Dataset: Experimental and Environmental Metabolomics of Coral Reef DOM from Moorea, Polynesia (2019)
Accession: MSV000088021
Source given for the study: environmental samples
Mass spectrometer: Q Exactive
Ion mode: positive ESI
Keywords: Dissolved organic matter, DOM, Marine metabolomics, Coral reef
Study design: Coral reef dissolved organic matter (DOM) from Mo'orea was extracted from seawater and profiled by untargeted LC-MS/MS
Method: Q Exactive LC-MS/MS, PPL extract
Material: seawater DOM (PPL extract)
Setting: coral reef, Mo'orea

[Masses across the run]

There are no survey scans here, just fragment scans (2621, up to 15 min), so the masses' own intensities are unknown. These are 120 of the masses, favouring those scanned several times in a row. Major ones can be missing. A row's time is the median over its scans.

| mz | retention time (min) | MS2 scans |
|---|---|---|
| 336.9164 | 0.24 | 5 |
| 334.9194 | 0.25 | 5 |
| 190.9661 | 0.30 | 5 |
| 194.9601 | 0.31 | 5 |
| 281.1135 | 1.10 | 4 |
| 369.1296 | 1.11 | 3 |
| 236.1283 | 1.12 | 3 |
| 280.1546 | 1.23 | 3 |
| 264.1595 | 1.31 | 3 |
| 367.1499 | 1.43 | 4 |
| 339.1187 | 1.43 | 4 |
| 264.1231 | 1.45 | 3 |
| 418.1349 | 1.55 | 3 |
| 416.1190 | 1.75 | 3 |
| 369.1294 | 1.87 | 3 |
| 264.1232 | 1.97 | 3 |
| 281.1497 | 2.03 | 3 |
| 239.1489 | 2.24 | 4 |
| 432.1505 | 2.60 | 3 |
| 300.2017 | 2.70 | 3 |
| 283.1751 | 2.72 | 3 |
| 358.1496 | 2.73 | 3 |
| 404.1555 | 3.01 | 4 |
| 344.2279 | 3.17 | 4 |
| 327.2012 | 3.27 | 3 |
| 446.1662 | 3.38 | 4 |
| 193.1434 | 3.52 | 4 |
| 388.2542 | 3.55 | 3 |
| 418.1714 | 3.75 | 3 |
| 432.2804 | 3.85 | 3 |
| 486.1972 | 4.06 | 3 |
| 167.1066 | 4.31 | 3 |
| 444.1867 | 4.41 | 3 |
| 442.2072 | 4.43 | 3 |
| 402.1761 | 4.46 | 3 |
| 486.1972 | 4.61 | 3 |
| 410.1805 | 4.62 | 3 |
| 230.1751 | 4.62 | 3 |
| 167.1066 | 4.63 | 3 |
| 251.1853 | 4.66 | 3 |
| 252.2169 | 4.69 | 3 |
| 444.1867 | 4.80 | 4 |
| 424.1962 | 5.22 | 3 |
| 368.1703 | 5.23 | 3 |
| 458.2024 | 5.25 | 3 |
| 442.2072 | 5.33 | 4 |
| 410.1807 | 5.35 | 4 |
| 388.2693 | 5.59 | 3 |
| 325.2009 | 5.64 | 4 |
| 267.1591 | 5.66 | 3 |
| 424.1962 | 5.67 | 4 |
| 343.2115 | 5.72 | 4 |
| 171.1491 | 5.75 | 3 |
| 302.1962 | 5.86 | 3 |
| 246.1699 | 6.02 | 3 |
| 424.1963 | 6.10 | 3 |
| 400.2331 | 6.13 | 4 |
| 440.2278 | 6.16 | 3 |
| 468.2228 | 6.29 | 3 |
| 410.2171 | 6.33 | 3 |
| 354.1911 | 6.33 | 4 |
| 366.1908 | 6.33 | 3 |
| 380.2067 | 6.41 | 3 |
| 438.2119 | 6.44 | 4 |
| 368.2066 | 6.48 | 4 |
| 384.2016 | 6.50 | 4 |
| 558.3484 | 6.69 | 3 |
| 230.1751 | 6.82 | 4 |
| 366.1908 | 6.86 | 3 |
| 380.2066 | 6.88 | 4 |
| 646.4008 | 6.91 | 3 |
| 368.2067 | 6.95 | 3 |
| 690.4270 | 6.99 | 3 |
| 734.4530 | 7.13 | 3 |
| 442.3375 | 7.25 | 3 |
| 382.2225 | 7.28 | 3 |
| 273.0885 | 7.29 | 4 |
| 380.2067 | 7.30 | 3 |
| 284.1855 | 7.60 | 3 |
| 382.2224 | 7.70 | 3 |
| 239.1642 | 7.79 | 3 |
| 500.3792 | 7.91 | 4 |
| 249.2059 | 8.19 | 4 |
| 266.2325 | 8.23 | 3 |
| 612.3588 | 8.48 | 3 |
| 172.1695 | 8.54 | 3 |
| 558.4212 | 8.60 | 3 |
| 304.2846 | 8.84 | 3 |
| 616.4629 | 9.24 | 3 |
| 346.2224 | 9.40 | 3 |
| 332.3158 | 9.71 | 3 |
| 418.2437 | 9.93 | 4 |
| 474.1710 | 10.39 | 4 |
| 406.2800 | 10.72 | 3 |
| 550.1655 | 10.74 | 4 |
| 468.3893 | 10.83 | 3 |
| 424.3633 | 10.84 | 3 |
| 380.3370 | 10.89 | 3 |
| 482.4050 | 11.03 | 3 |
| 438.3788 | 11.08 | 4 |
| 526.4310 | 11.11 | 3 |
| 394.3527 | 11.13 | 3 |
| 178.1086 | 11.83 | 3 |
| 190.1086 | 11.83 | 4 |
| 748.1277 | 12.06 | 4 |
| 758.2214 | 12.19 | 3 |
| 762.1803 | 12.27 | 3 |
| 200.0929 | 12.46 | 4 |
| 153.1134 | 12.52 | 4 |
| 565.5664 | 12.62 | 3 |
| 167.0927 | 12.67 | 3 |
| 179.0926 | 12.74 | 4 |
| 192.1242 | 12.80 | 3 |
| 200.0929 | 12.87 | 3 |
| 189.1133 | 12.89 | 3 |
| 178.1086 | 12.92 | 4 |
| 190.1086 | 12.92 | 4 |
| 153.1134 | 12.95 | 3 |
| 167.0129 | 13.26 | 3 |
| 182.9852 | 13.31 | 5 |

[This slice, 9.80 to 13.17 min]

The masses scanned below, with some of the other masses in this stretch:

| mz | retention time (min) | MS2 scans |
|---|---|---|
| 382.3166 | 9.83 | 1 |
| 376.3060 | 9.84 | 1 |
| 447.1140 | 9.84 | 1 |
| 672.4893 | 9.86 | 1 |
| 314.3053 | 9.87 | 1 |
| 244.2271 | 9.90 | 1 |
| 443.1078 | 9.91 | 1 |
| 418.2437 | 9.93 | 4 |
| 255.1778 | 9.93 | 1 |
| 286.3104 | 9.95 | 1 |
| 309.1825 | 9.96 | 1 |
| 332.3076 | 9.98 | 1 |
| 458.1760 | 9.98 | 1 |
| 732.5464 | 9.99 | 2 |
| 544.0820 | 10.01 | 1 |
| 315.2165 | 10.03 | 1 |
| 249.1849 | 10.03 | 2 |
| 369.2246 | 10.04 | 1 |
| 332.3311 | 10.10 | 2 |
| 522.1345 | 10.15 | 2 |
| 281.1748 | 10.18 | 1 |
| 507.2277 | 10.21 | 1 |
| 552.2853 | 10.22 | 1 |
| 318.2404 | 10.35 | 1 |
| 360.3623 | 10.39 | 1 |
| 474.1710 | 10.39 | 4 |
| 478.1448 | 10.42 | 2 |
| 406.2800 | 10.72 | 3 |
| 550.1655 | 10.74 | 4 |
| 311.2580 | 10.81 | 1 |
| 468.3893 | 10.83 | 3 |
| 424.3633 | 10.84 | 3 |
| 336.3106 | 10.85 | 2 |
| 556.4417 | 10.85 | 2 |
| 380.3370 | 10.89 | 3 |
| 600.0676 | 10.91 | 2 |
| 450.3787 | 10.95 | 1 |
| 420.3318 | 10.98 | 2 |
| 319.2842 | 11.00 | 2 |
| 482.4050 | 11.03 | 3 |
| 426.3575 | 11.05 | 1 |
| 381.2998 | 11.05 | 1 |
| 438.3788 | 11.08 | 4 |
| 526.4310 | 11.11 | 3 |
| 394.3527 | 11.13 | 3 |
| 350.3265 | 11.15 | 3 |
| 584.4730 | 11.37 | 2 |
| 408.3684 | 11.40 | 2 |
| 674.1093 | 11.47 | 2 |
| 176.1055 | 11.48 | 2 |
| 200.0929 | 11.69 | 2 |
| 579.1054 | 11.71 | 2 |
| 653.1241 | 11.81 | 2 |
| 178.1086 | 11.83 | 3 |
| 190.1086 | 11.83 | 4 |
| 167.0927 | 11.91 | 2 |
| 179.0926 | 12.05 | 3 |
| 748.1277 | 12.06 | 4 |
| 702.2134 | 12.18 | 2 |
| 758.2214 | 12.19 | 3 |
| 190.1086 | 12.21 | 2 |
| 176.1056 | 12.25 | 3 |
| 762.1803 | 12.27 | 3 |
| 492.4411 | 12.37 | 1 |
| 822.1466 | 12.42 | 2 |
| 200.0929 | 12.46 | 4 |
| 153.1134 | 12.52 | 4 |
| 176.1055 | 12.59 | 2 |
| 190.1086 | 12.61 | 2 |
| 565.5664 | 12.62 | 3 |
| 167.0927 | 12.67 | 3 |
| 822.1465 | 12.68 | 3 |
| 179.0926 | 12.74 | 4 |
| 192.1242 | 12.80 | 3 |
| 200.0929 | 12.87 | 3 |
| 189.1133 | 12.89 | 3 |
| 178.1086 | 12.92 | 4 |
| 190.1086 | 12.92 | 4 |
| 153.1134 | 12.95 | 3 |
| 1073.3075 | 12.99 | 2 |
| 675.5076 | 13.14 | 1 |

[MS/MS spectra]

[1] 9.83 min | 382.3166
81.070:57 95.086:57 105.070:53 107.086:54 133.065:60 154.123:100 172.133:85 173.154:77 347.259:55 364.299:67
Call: Low-mass fragments fit 173.154 C10H21O2+, 172.133 C9H18NO2+, 154.123 C9H16NO+, 107.086 C8H11+, 105.070 C8H9+, 95.086 C7H11+, 81.070 C6H9+. No confident formula. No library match.

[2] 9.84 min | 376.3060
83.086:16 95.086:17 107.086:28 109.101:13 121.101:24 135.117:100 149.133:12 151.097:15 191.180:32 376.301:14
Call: Likely formula C20H38O5 ([M+NH4]+, ion C20H42NO5+).
Peaks:
- 83.086: C6H11+
- 95.086: C7H11+
- 107.086: C8H11+
- 109.101: C8H13+
- 121.101: C9H13+
- 135.117: C10H15+
- 149.133: C11H17+
- 151.097: C6H15O4+
- 191.180: C14H23+
- 376.301: precursor

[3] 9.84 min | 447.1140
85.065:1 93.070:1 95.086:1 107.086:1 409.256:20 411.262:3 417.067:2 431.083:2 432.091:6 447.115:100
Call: Low-mass fragments fit 107.086 C8H11+, 93.070 C7H9+. No confident formula. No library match.

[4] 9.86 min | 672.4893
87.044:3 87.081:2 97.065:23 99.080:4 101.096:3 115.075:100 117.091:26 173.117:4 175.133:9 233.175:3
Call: Likely formula C33H66O12 ([M+NH4]+, ion C33H70NO12+).
Peaks:
- 97.065: C6H9O+
- 115.075: C6H11O2+
- 117.091: C6H13O2+
- 175.133: C9H19O3+
Structure candidates for C33H66O12 [M+NH4]+, most likely first:
- CC(O)COC(C)COC(C)COC(C)COC(C)COC(C)COC(C)COC(C)COC(C)COC(C)COCC1CO1 (in silico) 13%
- something else 87%

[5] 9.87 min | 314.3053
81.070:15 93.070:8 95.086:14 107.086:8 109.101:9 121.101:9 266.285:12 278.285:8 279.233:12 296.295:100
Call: Likely formula C19H39NO2 ([M+H]+, ion C19H40NO2+).
Peaks:
- 81.070: C6H9+
- 93.070: C7H9+
- 95.086: C7H11+
- 107.086: C8H11+
- 109.101: C8H13+
- 121.101: C9H13+
- 266.285: C18H36N+ (CH4O2 lost)
- 278.285: C19H36N+ (2 H2O lost)
- 296.295: C19H38NO+ (H2O lost)

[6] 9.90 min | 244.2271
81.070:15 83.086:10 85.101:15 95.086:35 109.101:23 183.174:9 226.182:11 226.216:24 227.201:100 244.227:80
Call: [M+H]+ of C14H29NO2; probably N-lauroylethanolamine, CCCCCCCCCCCC(=O)NCCO or a near isomer. Likely class: Organonitrogen compounds.
Peaks:
- 81.070: C6H9+
- 83.086: C6H11+
- 85.101: C6H13+
- 95.086: C7H11+
- 109.101: C8H13+
- 183.174: C12H23O+ (C2H7NO lost)
- 226.216: C14H28NO+ (H2O lost)
- 227.201: C14H27O2+ (NH3 lost)
- 244.227: precursor

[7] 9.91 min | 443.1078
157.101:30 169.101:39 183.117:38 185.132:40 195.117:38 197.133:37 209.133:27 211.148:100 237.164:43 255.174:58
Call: Low-mass fragments fit 169.101 C13H13+, 157.101 C12H13+. Ranked ion formulas (unconfirmed): C24H24ClO4S+, score 0.08. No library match.

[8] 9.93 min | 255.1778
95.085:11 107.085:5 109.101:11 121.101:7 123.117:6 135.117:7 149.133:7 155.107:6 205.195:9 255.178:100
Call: Ion formula probably C15H27OS+.
Peaks:
- 95.085: C7H11+
- 107.085: C8H11+
- 109.101: C8H13+
- 121.101: C9H13+
- 123.117: C9H15+
- 135.117: C10H15+
- 149.133: C11H17+
- 205.195: C15H25+ (H2OS lost)
- 255.178: precursor

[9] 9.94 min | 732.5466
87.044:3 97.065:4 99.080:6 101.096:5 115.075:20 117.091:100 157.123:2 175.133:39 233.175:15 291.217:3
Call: Likely PPG (12), CC(O)COC(C)COC(C)COC(C)COC(C)COC(C)COC(C)COC(C)COC(C)COC(C)COC(C)COC(C)CO (C36H74O13, [M+NH4]+).
Peaks:
- 97.065: C6H9O+
- 99.080: C6H11O+
- 101.096: C6H13O+
- 115.075: C6H11O2+
- 117.091: C6H13O2+
- 175.133: C9H19O3+
- 233.175: C12H25O4+
Structure candidates for C36H74O13 [M+NH4]+, most likely first:
- PPG (12), CC(O)COC(C)COC(C)COC(C)COC(C)COC(C)COC(C)COC(C)COC(C)COC(C)COC(C)COC(C)CO 89%
- something else 11%

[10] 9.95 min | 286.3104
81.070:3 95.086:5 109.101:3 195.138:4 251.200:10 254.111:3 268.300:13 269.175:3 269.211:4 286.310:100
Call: Likely formula C18H39NO ([M+H]+, ion C18H40NO+).

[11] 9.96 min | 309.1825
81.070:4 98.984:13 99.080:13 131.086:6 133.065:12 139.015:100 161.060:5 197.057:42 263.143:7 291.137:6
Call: Ion formula probably C14H30O5P+.
Peaks:
- 81.070: C6H9+
- 98.984: H4O4P+
- 99.080: C6H11O+
- 131.086: C10H11+
- 133.065: C9H9O+
- 139.015: C3H8O4P+
- 197.057: C6H14O5P+

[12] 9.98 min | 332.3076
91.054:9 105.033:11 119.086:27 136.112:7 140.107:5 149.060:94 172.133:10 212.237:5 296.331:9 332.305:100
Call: Low-mass fragments fit 136.112 C9H14N+, 119.086 C9H11+, 91.054 C7H7+. No confident formula. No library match.

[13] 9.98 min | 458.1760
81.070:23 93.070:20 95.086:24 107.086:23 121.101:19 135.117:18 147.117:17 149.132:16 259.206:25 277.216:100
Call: Low-mass fragments fit 149.132 C11H17+, 147.117 C11H15+, 135.117 C10H15+, 121.101 C9H13+, 107.086 C8H11+, 95.086 C7H11+, 93.070 C7H9+, 81.070 C6H9+. Ranked ion formulas (unconfirmed): C21H33NO6PS+, score 0.10; C15H34NNaO11P+, score 0.08. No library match.

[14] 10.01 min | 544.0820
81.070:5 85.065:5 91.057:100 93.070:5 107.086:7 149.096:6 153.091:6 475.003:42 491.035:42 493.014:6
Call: Low-mass fragments fit 149.096 C10H13O+, 107.086 C8H11+, 93.070 C7H9+, 85.065 C5H9O+, 81.070 C6H9+. No confident formula. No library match.

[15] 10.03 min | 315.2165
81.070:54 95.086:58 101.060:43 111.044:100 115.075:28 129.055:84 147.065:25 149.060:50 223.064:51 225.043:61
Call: Likely formula C17H30O5 ([M+H]+, ion C17H31O5+).
Peaks:
- 81.070: C6H9+
- 95.086: C7H11+
- 101.060: C5H9O2+
- 111.044: C6H7O2+
- 115.075: C6H11O2+
- 129.055: C6H9O3+
- 147.065: C6H11O4+
- 149.060: C9H9O2+

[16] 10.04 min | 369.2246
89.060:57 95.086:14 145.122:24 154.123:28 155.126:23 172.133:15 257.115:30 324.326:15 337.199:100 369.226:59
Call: Ion formula probably C18H34NaO6+. This scan alone may not settle the call.
Peaks:
- 89.060: C4H9O2+
- 95.086: C7H11+
- 145.122: C8H17O2+
- 337.199: C17H30NaO5+ (CH4O lost)
- 369.226: precursor

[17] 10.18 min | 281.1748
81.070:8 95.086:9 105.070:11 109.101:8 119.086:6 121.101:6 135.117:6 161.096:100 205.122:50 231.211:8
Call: Likely formula C16H24O4 ([M+H]+, ion C16H25O4+).
Peaks:
- 81.070: C6H9+
- 95.086: C7H11+
- 105.070: C8H9+
- 109.101: C8H13+
- 119.086: C9H11+
- 121.101: C9H13+
- 135.117: C10H15+
- 161.096: C11H13O+
- 205.122: C13H17O2+ (C3H8O2 lost)

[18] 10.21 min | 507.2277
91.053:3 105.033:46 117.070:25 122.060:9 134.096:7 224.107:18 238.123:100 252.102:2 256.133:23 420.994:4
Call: Asperphenamate, C32H30N2O4, [M+H]+, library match (level 2). SMILES O=C(NC(COC(=O)C(Cc1ccccc1)NC(=O)c1ccccc1)Cc1ccccc1)c1ccccc1.
Peaks:
- 91.053: C7H7+ benzyl/tropylium
- 105.033: C7H5O+ benzoyl
- 117.070: C9H9+
- 122.060: C7H8NO+ (*NC(=O)c1ccccc1)
- 134.096: C9H12N+
- 224.107: C15H14NO+ (*C(Cc1ccccc1)NC(=O)c1ccccc1)
- 238.123: C16H16NO+ (*CC(Cc1ccccc1)NC(=O)c1ccccc1)
- 252.102: C16H14NO2+
- 256.133: C16H18NO2+

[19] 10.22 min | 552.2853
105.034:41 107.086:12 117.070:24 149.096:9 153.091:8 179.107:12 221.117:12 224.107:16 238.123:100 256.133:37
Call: Likely formula C34H34N2O4 ([M+NH4]+, ion C34H38N3O4+).
Peaks:
- 105.034: C7H5O+
- 107.086: C8H11+
- 117.070: C9H9+
- 149.096: C10H13O+
- 153.091: C9H13O2+
- 179.107: C11H15O2+
- 221.117: C13H17O3+
- 224.107: C15H14NO+
- 238.123: C16H16NO+
- 256.133: C16H18NO2+
Structure candidates for C34H34N2O4 [M+NH4]+, most likely first:
- O=C(NC(COC(=O)C(CCCc1ccccc1)NC(=O)c1ccccc1)Cc1ccccc1)c1ccccc1 (in silico) 14%
- something else 86%

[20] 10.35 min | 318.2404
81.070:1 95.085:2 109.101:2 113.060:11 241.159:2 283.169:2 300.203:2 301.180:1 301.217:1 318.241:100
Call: Ion formula C18H33NNaO2+; adduct and structure open. This ion alone may not settle the call.
Peaks:
- 81.070: C6H9+
- 95.085: C7H11+
- 109.101: C8H13+
- 113.060: C6H9O2+
- 318.241: precursor

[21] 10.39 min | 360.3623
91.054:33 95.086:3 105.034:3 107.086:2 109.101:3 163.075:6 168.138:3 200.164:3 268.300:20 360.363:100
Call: Ion formula C25H46N+; adduct and structure open. Likely class: Benzene and substituted derivatives.
Peaks:
- 91.054: C7H7+
- 95.086: C7H11+
- 107.086: C8H11+
- 109.101: C8H13+
- 268.300: C18H38N+ (C7H8 lost)
- 360.363: precursor

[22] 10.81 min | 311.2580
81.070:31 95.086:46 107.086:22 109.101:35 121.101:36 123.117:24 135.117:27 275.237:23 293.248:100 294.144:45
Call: Ion formula C19H35O3+; adduct and structure open.
Peaks:
- 81.070: C6H9+
- 95.086: C7H11+
- 107.086: C8H11+
- 109.101: C8H13+
- 121.101: C9H13+
- 123.117: C9H15+
- 135.117: C10H15+
- 275.237: C19H31O+ (2 H2O lost)
- 293.248: C19H33O2+ (H2O lost)

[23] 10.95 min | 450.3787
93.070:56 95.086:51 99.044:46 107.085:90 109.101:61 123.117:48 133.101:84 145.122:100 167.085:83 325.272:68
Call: Ion formula C24H52NO6+; adduct and structure open. This ion alone may not settle the call.
Peaks:
- 93.070: C7H9+
- 95.086: C7H11+
- 99.044: C5H7O2+
- 107.085: C8H11+
- 109.101: C8H13+
- 123.117: C9H15+
- 133.101: C10H13+
- 145.122: C8H17O2+

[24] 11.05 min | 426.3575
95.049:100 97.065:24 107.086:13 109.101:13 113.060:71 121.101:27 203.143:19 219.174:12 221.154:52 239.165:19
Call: Ion formula C25H48NO4+; adduct and structure open.
Peaks:
- 95.049: C6H7O+
- 97.065: C6H9O+
- 107.086: C8H11+
- 109.101: C8H13+
- 113.060: C6H9O2+
- 121.101: C9H13+
- 203.143: C14H19O+
- 219.174: C15H23O+
- 221.154: C14H21O2+
- 239.165: C14H23O3+

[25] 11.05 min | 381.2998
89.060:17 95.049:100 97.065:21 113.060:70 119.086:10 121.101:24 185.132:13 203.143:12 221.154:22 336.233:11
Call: Ion formula probably C23H41O4+.
Peaks:
- 95.049: C6H7O+
- 97.065: C6H9O+
- 113.060: C6H9O2+
- 119.086: C9H11+
- 121.101: C9H13+
- 185.132: C14H17+
- 203.143: C14H19O+
- 221.154: C14H21O2+

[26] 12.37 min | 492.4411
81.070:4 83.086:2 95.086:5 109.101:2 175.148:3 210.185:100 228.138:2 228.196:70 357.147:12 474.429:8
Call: Lipid Cer 31:3;O2 (C31H57NO3, [M+H]+); chains and positions are not fixed.
Peaks:
- 95.086: C7H11+
- 210.185: C13H24NO+
- 228.196: C13H26NO2+

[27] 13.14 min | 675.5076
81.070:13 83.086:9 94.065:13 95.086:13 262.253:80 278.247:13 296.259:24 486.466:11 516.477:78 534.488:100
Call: Likely formula C36H71N2O7P ([M+H]+, ion C36H72N2O7P+). Likely class: Organic phosphoric acids and derivatives.
Peaks:
- 81.070: C6H9+
- 83.086: C6H11+
- 94.065: C6H8N+
- 95.086: C7H11+
- 262.253: C18H32N+
- 278.247: C18H32NO+
- 296.259: C18H34NO2+
- 486.466: C33H60NO+
- 516.477: C34H62NO2+
- 534.488: C34H64NO3+

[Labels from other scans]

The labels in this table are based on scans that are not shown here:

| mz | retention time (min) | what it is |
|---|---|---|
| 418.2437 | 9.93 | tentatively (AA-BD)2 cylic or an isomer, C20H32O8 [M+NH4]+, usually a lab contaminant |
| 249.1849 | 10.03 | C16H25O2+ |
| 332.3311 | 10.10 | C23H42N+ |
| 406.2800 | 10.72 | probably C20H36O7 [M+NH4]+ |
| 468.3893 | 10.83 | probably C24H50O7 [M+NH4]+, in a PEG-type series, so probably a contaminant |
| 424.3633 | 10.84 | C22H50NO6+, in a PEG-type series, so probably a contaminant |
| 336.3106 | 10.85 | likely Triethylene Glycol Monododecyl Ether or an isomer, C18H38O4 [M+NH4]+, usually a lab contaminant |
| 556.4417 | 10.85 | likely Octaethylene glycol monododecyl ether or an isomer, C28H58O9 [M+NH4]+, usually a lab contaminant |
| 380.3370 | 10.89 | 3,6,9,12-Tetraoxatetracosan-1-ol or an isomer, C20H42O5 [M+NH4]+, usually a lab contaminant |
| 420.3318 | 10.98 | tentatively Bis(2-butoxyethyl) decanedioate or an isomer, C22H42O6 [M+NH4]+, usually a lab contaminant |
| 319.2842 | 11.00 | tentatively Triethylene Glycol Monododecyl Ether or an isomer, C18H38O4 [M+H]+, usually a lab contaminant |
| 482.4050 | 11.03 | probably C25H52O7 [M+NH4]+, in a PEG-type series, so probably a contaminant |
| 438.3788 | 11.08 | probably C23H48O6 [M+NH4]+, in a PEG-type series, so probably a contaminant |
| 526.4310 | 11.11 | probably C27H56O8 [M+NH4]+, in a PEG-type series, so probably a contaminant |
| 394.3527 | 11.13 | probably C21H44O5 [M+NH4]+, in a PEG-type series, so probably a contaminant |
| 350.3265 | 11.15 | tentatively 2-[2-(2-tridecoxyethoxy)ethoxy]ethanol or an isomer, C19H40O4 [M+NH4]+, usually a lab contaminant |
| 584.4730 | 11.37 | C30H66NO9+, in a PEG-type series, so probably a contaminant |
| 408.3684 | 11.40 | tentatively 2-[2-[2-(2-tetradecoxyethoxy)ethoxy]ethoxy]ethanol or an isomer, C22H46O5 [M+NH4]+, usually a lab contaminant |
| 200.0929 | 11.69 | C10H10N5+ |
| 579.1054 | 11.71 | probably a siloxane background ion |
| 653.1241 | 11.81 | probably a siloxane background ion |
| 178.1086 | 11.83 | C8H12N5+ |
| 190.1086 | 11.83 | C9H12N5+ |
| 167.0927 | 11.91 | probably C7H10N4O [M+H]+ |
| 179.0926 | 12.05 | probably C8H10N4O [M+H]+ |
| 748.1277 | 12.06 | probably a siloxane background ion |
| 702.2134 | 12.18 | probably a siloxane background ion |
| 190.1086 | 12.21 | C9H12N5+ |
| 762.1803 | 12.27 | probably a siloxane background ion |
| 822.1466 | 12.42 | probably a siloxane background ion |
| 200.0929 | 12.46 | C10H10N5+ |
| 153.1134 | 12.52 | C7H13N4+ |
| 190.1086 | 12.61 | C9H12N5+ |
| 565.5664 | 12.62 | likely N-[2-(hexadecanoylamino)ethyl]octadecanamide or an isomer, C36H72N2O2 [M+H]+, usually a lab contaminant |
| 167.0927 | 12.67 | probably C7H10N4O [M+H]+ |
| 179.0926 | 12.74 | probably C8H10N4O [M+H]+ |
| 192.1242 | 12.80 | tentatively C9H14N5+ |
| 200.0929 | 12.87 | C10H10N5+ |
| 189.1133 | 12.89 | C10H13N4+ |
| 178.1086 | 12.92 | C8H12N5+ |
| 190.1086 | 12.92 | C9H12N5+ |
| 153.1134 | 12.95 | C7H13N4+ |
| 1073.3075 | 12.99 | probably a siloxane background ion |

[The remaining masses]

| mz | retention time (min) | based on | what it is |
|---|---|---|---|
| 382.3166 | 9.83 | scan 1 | unknown |
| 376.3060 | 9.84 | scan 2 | probably C20H38O5 [M+NH4]+ |
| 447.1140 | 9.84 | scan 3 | unknown |
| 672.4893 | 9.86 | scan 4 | probably C33H66O12 [M+NH4]+ |
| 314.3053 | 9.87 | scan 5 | probably C19H39NO2 [M+H]+ |
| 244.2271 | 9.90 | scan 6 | likely N-lauroylethanolamine or an isomer, C14H29NO2 [M+H]+ |
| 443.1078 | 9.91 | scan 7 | unknown |
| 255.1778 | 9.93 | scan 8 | tentatively C15H27OS+ |
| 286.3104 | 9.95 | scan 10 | probably C18H39NO [M+H]+ |
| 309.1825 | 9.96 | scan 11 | tentatively C14H30O5P+ |
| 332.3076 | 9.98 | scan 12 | unknown |
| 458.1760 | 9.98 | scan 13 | unknown |
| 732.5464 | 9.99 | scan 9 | likely PPG (12), C36H74O13 [M+NH4]+, usually a lab contaminant |
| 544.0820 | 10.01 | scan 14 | unknown |
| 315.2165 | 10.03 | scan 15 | probably C17H30O5 [M+H]+ |
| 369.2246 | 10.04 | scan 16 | tentatively C18H34NaO6+ |
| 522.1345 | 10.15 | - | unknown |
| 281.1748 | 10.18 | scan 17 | probably C16H24O4 [M+H]+ |
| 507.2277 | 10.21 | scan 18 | putatively Asperphenamate, C32H30N2O4 [M+H]+ |
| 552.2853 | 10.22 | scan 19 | probably C34H34N2O4 [M+NH4]+ |
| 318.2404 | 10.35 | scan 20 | probably C18H33NNaO2+ |
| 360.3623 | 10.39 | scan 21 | C25H46N+ |
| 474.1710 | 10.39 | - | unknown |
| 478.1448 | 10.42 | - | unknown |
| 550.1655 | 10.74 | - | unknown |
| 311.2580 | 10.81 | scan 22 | C19H35O3+ |
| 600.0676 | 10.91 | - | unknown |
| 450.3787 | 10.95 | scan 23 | probably C24H52NO6+ |
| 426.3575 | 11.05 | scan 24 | C25H48NO4+ |
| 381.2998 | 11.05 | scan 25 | tentatively C23H41O4+ |
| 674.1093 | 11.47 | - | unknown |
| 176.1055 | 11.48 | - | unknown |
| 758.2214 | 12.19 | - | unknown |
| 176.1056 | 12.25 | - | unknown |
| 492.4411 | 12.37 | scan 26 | Cer 31:3;O2, C31H57NO3 [M+H]+ |
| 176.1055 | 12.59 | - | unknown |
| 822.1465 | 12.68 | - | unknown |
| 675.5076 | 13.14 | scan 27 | probably C36H71N2O7P [M+H]+ |